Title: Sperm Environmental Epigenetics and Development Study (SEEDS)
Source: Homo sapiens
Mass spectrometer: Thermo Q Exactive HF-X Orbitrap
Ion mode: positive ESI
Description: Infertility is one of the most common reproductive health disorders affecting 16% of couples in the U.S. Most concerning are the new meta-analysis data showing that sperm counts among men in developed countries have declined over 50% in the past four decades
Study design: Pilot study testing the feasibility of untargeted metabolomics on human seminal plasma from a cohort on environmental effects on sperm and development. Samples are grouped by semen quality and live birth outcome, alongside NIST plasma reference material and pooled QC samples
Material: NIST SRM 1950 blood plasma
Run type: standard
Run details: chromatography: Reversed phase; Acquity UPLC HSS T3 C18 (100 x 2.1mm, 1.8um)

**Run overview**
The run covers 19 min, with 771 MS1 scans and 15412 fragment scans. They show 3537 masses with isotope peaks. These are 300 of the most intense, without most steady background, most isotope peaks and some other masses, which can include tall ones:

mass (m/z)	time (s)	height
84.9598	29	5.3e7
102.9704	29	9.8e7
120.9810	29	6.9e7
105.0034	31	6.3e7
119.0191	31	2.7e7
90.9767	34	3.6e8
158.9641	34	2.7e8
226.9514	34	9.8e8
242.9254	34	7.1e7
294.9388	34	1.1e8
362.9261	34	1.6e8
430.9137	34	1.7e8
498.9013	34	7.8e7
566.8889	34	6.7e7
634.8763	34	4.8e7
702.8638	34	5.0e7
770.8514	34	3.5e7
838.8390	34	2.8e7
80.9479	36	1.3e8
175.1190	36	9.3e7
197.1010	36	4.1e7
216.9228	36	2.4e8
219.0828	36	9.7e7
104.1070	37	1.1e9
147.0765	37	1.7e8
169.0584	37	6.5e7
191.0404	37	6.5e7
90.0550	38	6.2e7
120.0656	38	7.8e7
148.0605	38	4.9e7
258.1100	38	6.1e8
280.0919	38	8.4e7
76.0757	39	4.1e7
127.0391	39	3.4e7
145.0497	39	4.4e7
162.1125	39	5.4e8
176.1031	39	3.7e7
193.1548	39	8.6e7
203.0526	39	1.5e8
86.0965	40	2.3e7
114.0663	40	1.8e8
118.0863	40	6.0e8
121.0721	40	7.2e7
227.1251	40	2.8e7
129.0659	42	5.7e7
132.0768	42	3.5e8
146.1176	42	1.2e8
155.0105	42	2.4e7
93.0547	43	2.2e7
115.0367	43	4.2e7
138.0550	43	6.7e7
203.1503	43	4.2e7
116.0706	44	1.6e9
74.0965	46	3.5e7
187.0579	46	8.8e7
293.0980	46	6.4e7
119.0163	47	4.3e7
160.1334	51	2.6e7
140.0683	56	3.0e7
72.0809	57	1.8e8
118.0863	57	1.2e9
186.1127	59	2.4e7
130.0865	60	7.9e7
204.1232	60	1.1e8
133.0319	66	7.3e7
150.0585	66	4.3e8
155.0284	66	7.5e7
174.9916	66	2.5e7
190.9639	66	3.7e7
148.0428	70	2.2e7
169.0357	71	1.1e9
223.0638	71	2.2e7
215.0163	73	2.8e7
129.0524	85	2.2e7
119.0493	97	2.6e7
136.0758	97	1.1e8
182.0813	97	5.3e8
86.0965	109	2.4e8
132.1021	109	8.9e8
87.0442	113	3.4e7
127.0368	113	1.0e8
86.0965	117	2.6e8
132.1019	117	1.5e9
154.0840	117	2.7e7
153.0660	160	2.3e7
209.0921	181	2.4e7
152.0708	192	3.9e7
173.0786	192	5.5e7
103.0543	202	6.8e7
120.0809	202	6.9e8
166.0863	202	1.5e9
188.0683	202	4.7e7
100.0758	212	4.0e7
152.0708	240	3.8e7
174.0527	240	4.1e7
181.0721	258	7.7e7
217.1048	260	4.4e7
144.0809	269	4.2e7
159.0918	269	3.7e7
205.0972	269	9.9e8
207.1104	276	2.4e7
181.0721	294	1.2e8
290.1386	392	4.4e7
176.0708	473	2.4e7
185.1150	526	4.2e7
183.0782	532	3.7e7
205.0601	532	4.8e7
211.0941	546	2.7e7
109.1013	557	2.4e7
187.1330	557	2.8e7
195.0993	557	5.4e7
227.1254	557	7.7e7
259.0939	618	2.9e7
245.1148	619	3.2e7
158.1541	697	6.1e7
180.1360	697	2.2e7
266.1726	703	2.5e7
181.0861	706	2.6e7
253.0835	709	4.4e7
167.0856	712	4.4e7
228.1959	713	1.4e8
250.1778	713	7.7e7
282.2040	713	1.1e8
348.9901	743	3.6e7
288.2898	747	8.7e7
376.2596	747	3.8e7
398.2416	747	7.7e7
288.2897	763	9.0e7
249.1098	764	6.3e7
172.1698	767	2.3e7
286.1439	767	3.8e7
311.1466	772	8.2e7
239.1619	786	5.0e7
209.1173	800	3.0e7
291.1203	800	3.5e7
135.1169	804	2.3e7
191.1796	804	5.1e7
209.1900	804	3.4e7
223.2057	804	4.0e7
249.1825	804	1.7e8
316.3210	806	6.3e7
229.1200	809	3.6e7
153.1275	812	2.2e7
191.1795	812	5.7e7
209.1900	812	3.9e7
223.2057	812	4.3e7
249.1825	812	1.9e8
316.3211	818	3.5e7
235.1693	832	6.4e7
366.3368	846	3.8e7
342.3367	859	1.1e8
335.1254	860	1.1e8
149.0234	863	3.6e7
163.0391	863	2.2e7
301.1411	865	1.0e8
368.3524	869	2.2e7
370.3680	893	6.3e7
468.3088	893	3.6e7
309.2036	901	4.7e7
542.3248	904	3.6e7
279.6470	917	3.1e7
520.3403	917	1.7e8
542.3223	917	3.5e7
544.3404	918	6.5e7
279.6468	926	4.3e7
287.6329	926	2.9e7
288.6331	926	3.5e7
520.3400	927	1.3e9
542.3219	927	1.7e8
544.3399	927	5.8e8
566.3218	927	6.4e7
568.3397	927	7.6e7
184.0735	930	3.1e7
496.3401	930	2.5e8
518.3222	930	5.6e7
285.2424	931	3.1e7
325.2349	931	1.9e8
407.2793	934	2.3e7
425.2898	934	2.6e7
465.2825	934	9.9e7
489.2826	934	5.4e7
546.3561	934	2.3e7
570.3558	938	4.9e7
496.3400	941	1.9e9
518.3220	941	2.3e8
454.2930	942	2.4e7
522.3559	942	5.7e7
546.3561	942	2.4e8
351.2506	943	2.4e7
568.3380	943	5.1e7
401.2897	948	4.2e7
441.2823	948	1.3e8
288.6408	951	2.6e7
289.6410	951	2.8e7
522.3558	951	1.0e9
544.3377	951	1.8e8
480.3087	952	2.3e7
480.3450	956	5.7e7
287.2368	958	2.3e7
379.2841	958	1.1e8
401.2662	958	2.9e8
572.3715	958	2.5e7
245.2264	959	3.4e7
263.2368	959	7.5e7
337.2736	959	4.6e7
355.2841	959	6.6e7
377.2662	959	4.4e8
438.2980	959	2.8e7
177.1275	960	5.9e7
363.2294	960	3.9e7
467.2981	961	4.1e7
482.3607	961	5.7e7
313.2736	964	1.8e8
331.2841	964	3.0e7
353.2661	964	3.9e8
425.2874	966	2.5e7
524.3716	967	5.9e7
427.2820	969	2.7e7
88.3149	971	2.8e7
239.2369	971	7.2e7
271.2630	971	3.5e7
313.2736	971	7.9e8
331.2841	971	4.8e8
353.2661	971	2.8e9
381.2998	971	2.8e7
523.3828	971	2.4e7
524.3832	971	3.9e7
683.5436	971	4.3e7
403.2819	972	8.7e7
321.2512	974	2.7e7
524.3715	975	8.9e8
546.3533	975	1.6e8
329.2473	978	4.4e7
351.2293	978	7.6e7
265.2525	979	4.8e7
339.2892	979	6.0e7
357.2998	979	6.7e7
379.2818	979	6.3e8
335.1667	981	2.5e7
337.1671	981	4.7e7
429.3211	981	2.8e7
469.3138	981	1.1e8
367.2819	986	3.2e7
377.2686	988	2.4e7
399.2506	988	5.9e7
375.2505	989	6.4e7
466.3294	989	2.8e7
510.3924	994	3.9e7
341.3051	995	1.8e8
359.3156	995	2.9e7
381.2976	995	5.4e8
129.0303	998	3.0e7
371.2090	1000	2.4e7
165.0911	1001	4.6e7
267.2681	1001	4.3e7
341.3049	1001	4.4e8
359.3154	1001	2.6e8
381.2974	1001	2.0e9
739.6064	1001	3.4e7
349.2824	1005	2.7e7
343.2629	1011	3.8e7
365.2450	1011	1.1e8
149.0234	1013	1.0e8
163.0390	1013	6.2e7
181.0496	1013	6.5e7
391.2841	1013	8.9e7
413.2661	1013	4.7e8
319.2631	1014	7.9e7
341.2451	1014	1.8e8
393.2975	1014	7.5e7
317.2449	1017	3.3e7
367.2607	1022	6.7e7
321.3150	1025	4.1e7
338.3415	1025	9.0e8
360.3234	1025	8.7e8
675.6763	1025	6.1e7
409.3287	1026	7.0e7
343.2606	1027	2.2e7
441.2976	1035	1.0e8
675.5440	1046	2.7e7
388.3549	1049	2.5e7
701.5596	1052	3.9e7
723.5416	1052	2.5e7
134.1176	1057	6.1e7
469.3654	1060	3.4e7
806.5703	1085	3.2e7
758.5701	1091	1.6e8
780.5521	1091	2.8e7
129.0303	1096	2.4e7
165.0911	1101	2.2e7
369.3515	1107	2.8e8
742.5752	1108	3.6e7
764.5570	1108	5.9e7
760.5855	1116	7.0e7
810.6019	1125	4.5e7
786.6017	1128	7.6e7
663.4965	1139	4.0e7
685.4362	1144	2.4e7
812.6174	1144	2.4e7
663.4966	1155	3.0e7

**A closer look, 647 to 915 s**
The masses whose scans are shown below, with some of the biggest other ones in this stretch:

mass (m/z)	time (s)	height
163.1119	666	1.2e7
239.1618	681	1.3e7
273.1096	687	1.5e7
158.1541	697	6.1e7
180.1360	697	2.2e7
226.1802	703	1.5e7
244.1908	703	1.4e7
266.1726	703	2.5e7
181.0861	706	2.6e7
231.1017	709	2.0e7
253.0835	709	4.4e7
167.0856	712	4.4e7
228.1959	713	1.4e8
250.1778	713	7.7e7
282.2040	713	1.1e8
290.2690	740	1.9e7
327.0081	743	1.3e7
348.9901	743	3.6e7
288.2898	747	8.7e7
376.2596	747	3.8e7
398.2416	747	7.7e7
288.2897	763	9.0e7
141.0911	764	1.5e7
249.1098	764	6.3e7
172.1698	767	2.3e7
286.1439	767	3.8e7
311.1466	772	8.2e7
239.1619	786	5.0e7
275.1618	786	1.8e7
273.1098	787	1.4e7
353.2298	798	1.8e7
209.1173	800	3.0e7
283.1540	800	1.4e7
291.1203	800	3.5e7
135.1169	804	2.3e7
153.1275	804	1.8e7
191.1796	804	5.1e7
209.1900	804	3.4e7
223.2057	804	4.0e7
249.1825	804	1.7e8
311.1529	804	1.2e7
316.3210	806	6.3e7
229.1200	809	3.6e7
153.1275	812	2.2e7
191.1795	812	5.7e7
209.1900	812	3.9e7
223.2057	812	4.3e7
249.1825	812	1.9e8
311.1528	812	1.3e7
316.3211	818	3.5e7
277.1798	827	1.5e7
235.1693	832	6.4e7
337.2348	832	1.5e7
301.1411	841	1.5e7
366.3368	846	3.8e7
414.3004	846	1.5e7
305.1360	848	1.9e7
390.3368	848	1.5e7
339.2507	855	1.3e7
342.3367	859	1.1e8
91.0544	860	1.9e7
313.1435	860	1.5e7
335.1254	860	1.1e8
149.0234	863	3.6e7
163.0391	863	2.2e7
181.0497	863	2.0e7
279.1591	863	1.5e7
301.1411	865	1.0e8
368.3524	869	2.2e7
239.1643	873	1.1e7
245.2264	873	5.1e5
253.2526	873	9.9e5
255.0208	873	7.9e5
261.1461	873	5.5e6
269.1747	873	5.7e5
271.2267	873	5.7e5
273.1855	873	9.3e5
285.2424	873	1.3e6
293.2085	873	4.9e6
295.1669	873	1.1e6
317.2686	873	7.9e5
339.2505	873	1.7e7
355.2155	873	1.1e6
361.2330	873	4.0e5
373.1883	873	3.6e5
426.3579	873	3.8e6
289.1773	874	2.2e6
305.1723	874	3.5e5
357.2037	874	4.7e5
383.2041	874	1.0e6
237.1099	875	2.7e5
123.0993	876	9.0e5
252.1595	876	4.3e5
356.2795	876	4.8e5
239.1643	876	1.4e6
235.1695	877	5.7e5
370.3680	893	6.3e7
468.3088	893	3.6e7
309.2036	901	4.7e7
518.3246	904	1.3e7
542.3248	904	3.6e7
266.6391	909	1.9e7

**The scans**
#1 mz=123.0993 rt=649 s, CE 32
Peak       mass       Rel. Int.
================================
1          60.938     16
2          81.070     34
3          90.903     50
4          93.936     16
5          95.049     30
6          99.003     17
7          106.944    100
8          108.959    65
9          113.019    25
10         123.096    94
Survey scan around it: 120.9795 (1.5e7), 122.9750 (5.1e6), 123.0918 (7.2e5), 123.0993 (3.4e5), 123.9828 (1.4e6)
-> Unknown. The spectrum may be mixed.

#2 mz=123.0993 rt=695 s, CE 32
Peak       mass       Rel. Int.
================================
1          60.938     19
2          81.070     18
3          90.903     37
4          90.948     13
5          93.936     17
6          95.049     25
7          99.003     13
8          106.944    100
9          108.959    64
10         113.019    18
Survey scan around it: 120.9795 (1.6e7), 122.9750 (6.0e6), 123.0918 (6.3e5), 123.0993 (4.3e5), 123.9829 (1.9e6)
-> Unknown. The spectrum may be mixed.

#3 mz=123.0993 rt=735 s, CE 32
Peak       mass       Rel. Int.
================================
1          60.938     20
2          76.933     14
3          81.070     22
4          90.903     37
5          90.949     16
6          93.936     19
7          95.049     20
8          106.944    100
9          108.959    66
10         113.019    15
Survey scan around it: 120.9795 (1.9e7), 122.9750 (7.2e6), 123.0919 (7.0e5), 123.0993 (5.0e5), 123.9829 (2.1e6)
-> Not annotated. The spectrum may be mixed.

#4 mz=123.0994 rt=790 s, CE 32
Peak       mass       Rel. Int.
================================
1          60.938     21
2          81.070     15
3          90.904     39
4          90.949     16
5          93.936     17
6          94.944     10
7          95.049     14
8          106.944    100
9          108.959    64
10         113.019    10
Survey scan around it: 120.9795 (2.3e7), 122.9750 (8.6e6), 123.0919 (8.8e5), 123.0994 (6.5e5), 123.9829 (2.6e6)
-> Unassigned. The spectrum may be mixed.

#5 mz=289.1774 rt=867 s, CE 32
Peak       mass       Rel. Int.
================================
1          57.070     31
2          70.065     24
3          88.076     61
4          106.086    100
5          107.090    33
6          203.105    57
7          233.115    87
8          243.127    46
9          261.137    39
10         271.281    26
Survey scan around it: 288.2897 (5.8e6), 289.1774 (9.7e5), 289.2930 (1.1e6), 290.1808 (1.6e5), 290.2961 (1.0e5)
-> Neutral losses: C4H8 to 233.115. Low-mass fragments fit 106.086 C4H12NO2+, 88.076 C4H10NO+, 70.065 C4H8N+, 57.070 C4H9+. Commonly read as 70.065 (proline immonium), though other structures fit. The spectrum may be mixed.

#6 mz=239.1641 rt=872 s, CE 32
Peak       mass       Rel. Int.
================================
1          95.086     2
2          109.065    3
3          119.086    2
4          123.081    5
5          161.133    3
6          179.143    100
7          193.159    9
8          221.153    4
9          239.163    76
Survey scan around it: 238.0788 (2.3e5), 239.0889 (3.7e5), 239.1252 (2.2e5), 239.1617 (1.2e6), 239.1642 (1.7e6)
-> Tentatively 3,4-Dimethyl-5-pentyl-2-furanpropanoic acid, CCCCCc1oc(CCC(=O)O)c(C)c1C or a related isomer (C14H22O3, [M+H]+). The spectrum may be mixed.
Fragment ions: 123.081 C8H11O+; 179.143 C12H19O+ loss of C2H4O2; 193.159 C13H21O+ loss of CH2O2; 239.163 C14H23O3+ (precursor)
Structure candidates for C14H22O3 [M+H]+, most likely first: 3,4-Dimethyl-5-pentyl-2-furanpropanoic acid, CCCCCc1oc(CCC(=O)O)c(C)c1C (43%); not listed (57%)

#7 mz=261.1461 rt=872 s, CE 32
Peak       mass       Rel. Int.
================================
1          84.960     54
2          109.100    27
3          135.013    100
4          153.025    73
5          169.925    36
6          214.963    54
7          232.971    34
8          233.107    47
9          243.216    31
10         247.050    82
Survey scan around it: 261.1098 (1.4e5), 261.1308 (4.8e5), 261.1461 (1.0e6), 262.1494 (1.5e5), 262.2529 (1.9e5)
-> Appears at about the same time as scan 6, and the two masses fit one molecule, C14H22O3, as [M+H]+ there and [M+Na]+ here. That would make the ion C14H22NaO3+.

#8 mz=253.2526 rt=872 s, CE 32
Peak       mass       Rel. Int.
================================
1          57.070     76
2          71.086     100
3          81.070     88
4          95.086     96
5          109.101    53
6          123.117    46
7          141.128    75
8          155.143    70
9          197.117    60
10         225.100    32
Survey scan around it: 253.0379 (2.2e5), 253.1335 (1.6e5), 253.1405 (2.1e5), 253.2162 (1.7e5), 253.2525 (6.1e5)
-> Candidate ion formulas, none certain: C17H33O+ 0.95. If C17H33O+: fragments: 155.143 C10H19O+, 141.128 C9H17O+, 123.117 C9H15+, 109.101 C8H13+, 95.086 C7H11+, 81.070 C6H9+, 71.086 C5H11+, 57.070 C4H9+. The spectrum may be mixed.

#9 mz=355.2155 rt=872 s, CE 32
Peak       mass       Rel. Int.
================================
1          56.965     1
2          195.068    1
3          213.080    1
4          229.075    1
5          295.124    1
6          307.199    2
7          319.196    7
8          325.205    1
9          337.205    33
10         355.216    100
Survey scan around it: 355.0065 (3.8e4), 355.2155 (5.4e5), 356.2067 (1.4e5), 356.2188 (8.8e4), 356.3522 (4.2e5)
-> Candidate ion formulas, none certain: C19H32ClN2O2+ 0.90. The first would be C19H31ClN2O2 as [M+H]+. If C19H32ClN2O2+: assigned product ions: 337.205 C19H30ClN2O+, 325.205 C18H30ClN2O+. Neutral losses: H2O to 337.205, 2 H2O to 319.196.

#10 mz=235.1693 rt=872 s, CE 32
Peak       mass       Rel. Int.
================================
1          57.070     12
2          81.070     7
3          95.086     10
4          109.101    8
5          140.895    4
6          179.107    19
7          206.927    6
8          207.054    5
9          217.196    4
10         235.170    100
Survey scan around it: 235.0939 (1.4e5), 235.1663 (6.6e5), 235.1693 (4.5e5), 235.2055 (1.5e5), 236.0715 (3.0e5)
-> Ion formula C15H23O2+; adduct and structure open. Class: Prenol lipids.
Fragment ions: 57.070 C4H9+; 81.070 C6H9+; 95.086 C7H11+; 109.101 C8H13+; 179.107 C11H15O2+ loss of C4H8; 235.170 C15H23O2+ (precursor)

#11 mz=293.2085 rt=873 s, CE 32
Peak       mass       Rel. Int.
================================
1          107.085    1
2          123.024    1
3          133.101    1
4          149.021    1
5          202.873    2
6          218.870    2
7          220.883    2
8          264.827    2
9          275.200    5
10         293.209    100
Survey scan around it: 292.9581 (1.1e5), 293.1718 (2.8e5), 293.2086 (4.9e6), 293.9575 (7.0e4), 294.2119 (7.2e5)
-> Reads as inorganic or metal-containing ion. This scan alone may not settle the call.

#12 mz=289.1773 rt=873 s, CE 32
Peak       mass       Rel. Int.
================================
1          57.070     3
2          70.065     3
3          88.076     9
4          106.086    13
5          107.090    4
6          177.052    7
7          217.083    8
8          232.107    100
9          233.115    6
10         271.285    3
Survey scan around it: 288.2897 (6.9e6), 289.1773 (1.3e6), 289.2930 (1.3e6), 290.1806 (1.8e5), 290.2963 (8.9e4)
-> Low-mass fragments fit 106.086 C4H12NO2+, 88.076 C4H10NO+. The spectrum may be mixed.

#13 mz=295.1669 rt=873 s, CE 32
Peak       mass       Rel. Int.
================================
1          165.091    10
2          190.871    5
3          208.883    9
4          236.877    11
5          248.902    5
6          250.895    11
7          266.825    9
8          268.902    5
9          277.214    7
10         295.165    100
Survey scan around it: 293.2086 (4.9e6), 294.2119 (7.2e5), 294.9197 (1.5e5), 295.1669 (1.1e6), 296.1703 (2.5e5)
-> Ion formula C18H24NaO2+; adduct and structure open. This ion alone may not settle the call.

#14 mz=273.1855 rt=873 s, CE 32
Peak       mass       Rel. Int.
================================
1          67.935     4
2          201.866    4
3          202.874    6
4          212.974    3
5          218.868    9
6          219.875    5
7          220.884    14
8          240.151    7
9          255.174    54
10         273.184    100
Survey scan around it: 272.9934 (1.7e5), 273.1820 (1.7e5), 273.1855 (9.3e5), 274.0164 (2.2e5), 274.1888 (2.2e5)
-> Tentatively Galaxolidone, CC1COC(=O)c2cc3c(cc21)C(C)(C)C(C)C3(C)C (C18H24O2, [M+H]+).
Fragment ions: 240.151 C17H20O+•; 255.174 C18H23O+ loss of H2O; 273.184 C18H25O2+ (precursor)
Structure candidates for C18H24O2 [M+H]+, most likely first: Galaxolidone, CC1COC(=O)c2cc3c(cc21)C(C)(C)C(C)C3(C)C (59%); CC(=O)c1cc2c(cc1C(C)=O)C(C)(C)CCC2(C)C (4%); not listed (37%)

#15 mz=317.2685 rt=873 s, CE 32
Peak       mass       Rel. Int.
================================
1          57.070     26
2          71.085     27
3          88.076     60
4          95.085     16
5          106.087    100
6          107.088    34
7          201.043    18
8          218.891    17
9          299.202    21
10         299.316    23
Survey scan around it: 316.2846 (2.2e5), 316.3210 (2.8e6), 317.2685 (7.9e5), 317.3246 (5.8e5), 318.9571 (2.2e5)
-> Low-mass fragments fit 106.087 C4H12NO2+, 95.085 C7H11+, 88.076 C4H10NO+, 71.085 C5H11+, 57.070 C4H9+. The spectrum may be mixed.

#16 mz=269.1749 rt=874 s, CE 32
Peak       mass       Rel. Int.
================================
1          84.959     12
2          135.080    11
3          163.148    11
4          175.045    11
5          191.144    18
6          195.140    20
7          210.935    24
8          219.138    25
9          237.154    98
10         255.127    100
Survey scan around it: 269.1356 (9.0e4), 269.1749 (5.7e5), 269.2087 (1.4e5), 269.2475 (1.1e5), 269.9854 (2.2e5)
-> Ion formula probably C15H25O4+. This spectrum alone may not be enough to confirm it. Some main peaks are unassigned, so the spectrum may be mixed.

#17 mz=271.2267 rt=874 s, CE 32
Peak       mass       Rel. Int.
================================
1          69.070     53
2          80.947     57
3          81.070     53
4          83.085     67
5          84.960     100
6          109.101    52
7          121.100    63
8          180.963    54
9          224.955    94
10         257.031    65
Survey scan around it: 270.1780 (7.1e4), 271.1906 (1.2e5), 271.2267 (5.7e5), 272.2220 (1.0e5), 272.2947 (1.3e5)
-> Ion formula C16H31O3+; adduct and structure open. May be an in-source fragment.

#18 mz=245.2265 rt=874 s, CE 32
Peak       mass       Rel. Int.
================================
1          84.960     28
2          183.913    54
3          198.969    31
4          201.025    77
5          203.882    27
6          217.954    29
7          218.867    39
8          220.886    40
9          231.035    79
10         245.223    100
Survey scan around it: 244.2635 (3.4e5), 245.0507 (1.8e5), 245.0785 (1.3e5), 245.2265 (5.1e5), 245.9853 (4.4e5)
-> No annotation. The spectrum may be mixed.

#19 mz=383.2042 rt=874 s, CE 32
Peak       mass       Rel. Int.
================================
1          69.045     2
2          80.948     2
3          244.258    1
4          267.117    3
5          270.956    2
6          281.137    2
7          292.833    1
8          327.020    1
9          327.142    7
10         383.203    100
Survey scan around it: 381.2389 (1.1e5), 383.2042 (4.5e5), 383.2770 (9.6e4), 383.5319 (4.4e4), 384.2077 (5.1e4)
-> Tentatively Tributyl citrate, CCCCOC(=O)CC(O)(CC(=O)OCCCC)C(=O)OCCCC (C18H32O7, [M+Na]+).

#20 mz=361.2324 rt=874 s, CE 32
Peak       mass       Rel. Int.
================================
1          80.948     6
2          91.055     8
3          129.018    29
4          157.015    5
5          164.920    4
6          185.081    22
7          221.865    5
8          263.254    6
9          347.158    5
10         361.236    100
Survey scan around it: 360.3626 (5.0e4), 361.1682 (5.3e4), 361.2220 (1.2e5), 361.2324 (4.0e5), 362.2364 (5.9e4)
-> Low-mass fragments fit 129.018 C5H5O4+, 91.055 C7H7+. Commonly read as 91.055 (benzyl or tropylium), though other structures fit.

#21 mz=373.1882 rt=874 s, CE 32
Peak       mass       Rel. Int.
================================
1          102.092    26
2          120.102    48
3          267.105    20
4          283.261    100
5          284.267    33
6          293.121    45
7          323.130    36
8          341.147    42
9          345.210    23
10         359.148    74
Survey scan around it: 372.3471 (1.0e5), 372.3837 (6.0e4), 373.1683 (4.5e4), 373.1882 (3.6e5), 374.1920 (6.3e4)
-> Low-mass fragments fit 120.102 C5H14NO2+, 102.092 C5H12NO+.

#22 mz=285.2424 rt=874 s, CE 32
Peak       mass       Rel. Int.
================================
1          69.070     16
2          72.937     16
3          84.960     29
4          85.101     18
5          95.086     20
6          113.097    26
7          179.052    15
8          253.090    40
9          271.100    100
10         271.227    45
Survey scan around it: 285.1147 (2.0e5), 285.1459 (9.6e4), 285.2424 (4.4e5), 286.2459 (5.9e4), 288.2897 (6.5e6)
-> Likely formula C17H32O3 ([M+H]+, ion C17H33O3+). Some main peaks are unassigned, so the spectrum may be mixed.

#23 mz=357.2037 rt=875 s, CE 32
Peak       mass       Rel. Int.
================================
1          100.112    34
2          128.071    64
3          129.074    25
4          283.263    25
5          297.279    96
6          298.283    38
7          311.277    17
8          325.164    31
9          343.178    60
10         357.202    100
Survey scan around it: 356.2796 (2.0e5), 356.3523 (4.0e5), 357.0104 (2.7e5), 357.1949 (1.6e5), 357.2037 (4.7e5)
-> Ion formula probably C20H30NaO4+. May be an in-source fragment. Some main peaks are unassigned, so the spectrum may be mixed. The spectrum may be mixed.

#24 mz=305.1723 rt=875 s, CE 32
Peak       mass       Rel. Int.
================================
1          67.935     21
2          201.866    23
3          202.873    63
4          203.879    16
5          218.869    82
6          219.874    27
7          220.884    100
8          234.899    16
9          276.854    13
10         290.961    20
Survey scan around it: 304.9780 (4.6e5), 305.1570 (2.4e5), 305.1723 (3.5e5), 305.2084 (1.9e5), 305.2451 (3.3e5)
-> Ion formula probably C16H26NaO4+. This ion alone may not settle the call. Some main peaks are unassigned, so the spectrum may be mixed. The spectrum may be mixed.

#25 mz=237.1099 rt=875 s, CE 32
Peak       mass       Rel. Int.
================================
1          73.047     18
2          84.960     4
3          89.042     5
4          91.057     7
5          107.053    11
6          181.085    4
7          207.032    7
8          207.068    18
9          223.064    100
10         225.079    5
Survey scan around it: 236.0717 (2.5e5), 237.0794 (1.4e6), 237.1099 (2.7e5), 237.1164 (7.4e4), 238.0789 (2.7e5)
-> Reads as siloxane background ion. The spectrum may be mixed.

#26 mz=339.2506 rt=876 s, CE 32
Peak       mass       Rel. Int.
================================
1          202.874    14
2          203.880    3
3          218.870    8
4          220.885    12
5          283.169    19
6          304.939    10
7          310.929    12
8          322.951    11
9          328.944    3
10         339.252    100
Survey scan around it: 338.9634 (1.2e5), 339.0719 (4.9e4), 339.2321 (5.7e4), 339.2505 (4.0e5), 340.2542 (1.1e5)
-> Ion formula C18H36NaO4+; adduct and structure open. This ion alone may not settle the call.

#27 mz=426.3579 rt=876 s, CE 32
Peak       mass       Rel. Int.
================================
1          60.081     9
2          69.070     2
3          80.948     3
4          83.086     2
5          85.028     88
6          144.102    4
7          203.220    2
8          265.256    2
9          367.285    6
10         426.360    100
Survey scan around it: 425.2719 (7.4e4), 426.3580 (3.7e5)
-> Ion formula C25H48NO4+; adduct and structure open.
Fragment ions: 60.081 C3H10N+; 85.028 C4H5O2+; 144.102 C7H14NO2+; 367.285 C22H39O4+ loss of C3H9N; 426.360 C25H48NO4+ (precursor)

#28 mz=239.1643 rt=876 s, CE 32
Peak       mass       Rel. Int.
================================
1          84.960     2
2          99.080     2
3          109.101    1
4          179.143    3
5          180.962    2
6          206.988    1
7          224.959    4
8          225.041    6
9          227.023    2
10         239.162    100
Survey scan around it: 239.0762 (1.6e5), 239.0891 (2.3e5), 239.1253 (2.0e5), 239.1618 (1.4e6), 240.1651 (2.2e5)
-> Neutral losses: C2H4O2 to 179.143. Low-mass fragments fit 109.101 C8H13+, 99.080 C6H11O+.

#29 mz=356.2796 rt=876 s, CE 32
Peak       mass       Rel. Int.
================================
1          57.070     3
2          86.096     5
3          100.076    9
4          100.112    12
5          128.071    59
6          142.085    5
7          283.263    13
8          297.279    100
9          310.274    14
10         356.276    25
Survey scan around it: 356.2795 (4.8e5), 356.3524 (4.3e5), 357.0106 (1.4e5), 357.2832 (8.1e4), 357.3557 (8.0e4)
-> Tentatively 1-(3-dodecoxy-3-oxopropyl)pyrrolidine-2-carboxylic acid, CCCCCCCCCCCCOC(=O)CCN1CCCC1C(=O)O or a related isomer (C20H37NO4, [M+H]+). Class: Carboxylic acids and derivatives. The spectrum may be mixed.
Fragment ions: 86.096 C5H12N+; 100.076 C5H10NO+; 100.112 C6H14N+; 128.071 C6H10NO2+; 283.263 C18H35O2+ loss of C2H3NO2; 297.279 C19H37O2+ loss of CHNO2; 310.274 C19H36NO2+ loss of CH2O2; 356.276 C20H38NO4+ (precursor)

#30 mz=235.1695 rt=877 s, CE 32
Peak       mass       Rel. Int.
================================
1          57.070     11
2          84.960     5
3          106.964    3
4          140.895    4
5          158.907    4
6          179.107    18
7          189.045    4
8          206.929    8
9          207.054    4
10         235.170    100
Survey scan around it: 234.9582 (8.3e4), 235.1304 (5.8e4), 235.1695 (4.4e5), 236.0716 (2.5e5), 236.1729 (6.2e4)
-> Ion formula C15H23O2+; adduct and structure open.

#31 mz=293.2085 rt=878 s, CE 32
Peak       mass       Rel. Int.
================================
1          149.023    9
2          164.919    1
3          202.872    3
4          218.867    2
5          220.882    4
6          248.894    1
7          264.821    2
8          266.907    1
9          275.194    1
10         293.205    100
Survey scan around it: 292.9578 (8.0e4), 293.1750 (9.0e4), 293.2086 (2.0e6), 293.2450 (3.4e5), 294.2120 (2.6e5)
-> Reads as inorganic or metal-containing ion. This scan alone may not settle the call.

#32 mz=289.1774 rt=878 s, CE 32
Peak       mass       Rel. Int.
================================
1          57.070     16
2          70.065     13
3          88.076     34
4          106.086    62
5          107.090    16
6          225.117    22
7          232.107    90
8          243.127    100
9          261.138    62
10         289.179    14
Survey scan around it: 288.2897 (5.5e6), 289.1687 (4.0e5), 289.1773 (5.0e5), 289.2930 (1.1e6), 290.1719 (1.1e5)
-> Low-mass fragments fit 106.086 C4H12NO2+, 88.076 C4H10NO+, 70.065 C4H8N+, 57.070 C4H9+. The spectrum may be mixed.

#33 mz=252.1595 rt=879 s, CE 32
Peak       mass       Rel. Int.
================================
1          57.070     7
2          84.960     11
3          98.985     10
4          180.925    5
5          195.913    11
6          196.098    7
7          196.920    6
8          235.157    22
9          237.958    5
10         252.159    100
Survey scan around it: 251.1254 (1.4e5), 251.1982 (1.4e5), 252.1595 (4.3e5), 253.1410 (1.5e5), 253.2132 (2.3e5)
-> Tentatively 2,6-Di-tert-butyl-4-nitrophenol, CC(C)(C)c1cc([N+](=O)[O-])cc(C(C)(C)C)c1O (C14H21NO3, [M+H]+).

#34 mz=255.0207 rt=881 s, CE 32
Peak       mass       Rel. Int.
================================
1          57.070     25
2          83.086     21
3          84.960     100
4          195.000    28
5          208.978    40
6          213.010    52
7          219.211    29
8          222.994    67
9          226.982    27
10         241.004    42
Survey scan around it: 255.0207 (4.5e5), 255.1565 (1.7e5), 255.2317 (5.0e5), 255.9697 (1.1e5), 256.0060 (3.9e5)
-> Neutral losses: CH4O to 222.994, C2H2O to 213.010, C2H6O to 208.978. The spectrum may be mixed.

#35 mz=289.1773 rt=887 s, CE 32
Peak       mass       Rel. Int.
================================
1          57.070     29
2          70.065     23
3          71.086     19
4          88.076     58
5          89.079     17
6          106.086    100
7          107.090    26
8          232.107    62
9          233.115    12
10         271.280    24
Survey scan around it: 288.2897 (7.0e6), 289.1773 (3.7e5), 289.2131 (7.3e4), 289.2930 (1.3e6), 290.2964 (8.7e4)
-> Low-mass fragments fit 106.086 C4H12NO2+, 88.076 C4H10NO+, 71.086 C5H11+, 70.065 C4H8N+, 57.070 C4H9+. Commonly read as 70.065 (proline immonium), though other structures fit. The spectrum may be mixed.

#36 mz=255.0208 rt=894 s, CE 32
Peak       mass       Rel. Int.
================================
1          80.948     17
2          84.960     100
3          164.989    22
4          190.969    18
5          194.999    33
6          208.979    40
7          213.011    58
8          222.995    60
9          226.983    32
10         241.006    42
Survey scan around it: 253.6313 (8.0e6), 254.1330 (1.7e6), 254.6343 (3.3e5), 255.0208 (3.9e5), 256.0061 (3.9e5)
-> Probably not a sample metabolite as such: calcium adduct ion, CaC6H15O6S+. The spectrum may be mixed.

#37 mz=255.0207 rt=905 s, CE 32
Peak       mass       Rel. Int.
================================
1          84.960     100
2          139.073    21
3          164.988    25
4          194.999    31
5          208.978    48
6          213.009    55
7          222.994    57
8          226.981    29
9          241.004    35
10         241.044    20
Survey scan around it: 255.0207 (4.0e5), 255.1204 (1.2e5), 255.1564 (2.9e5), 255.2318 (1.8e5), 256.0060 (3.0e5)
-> Probably not a sample metabolite as such: calcium adduct ion, CaC6H15O6S+. The spectrum may be mixed.

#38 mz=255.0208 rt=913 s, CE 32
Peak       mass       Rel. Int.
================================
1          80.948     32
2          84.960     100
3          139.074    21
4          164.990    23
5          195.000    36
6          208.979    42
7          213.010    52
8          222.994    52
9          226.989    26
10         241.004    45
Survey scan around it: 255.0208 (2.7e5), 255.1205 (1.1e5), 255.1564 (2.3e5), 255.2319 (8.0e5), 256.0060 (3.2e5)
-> Probably not a sample metabolite as such: calcium adduct ion, CaC6H15O6S+. The spectrum may be mixed.

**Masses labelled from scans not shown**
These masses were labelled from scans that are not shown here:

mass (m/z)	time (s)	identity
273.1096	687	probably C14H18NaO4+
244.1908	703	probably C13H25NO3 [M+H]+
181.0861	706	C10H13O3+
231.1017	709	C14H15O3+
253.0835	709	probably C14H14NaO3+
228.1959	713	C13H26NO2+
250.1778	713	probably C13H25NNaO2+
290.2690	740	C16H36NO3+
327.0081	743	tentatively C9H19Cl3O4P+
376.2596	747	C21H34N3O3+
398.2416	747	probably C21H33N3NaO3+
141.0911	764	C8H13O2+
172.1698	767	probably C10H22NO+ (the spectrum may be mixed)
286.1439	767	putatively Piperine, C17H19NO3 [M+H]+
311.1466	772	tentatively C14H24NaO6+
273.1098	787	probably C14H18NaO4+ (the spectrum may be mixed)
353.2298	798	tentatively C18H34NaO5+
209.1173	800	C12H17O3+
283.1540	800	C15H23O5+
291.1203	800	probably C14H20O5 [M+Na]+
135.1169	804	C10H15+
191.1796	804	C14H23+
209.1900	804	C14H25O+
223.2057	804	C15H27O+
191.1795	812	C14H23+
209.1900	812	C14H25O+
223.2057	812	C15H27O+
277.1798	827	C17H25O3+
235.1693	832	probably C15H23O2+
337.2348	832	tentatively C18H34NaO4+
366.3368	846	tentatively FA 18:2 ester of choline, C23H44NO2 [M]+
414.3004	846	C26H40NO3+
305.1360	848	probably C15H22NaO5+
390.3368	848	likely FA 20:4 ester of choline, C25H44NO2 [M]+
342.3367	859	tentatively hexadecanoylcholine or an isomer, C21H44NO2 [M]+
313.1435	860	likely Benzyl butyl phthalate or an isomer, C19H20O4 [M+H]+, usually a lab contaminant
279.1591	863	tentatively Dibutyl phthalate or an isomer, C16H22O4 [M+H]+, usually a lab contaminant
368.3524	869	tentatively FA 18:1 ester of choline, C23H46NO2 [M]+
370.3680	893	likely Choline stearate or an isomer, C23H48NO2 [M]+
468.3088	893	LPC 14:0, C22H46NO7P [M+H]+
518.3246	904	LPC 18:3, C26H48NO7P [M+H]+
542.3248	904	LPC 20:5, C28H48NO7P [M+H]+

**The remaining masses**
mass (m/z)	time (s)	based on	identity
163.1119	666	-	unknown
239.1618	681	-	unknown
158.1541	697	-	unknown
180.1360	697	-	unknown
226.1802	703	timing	probably [M+H-H2O]+ of the molecule that gives 244.1908 (C13H25NO3)
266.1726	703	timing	probably [M+Na]+ of the molecule that gives 244.1908 (C13H25NO3)
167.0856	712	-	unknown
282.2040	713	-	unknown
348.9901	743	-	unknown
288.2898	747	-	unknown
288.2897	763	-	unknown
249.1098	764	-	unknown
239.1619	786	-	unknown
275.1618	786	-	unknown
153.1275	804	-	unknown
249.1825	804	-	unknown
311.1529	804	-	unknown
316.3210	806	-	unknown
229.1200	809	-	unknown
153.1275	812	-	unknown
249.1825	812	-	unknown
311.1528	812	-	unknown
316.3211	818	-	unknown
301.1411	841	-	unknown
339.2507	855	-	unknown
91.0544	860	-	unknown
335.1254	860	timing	probably [M+Na]+ of the molecule that gives 313.1435 (likely Benzyl butyl phthalate or an isomer), usually a lab contaminant
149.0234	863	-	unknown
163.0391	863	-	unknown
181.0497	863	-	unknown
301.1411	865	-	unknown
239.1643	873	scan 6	tentatively 3,4-Dimethyl-5-pentyl-2-furanpropanoic acid or an isomer, C14H22O3 [M+H]+ (the spectrum may be mixed)
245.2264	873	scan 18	unknown
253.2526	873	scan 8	unknown
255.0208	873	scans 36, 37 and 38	probably a calcium adduct ion
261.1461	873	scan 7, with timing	probably [M+Na]+ of the molecule that gives 239.1643 (tentatively 3,4-Dimethyl-5-pentyl-2-furanpropanoic acid or an isomer)
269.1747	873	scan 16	tentatively C15H25O4+ (the spectrum may be mixed)
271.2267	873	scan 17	probably C16H31O3+
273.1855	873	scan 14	tentatively Galaxolidone, C18H24O2 [M+H]+, usually a lab contaminant
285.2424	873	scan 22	probably C17H32O3 [M+H]+ (the spectrum may be mixed)
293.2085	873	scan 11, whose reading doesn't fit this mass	unknown
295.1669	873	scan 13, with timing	probably [M+Na]+ of the molecule that gives 273.1855 (tentatively Galaxolidone), usually a lab contaminant
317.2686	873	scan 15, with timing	probably [M+H]+ of the molecule that gives 339.2505 (C18H36O4)
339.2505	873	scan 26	probably C18H36NaO4+, which with 317.2686 and 361.2330 fits [M+Na]+ of C18H36O4
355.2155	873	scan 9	unknown
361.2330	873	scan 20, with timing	probably [M+2Na-H]+ of the molecule that gives 339.2505 (C18H36O4)
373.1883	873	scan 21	unknown
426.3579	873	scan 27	C25H48NO4+
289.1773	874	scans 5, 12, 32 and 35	unknown
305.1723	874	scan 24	tentatively C16H26NaO4+ (the spectrum may be mixed)
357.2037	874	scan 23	tentatively C20H30NaO4+ (the spectrum may be mixed)
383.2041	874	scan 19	tentatively Tributyl citrate, C18H32O7 [M+Na]+, usually a lab contaminant
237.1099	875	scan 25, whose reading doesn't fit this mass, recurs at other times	unknown (perhaps background, or a peak's tail)
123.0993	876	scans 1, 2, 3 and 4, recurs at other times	unknown (perhaps background, or a peak's tail)
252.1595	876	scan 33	tentatively 2,6-Di-tert-butyl-4-nitrophenol, C14H21NO3 [M+H]+, usually a lab contaminant
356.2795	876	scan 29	tentatively 1-(3-dodecoxy-3-oxopropyl)pyrrolidine-2-carboxylic acid or an isomer, C20H37NO4 [M+H]+ (the spectrum may be mixed), usually a lab contaminant
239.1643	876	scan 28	unknown
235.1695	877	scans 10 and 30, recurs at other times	C15H23O2+ (perhaps background, or a peak's tail)
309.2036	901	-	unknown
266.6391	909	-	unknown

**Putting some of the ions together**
- At 703 s, 3 masses probably come from one molecule, C13H25NO3: 244.1908 [M+H]+, 266.1726 [M+Na]+ and 226.1802 [M+H-H2O]+.
- At 860 s, 2 masses probably come from one molecule, likely Benzyl butyl phthalate or an isomer (C19H20O4), usually a lab contaminant: 313.1435 [M+H]+ and 335.1254 [M+Na]+.
- At 873 s, 2 masses probably come from one molecule, tentatively 3,4-Dimethyl-5-pentyl-2-furanpropanoic acid or an isomer (C14H22O3): 239.1643 [M+H]+ and 261.1461 [M+Na]+.
- At 873 s, 2 masses probably come from one molecule, tentatively Galaxolidone (C18H24O2), usually a lab contaminant: 273.1855 [M+H]+ and 295.1669 [M+Na]+.
- At 873 s, 3 masses probably come from one molecule, C18H36O4: 339.2505 [M+Na]+, 317.2686 [M+H]+ and 361.2330 [M+2Na-H]+.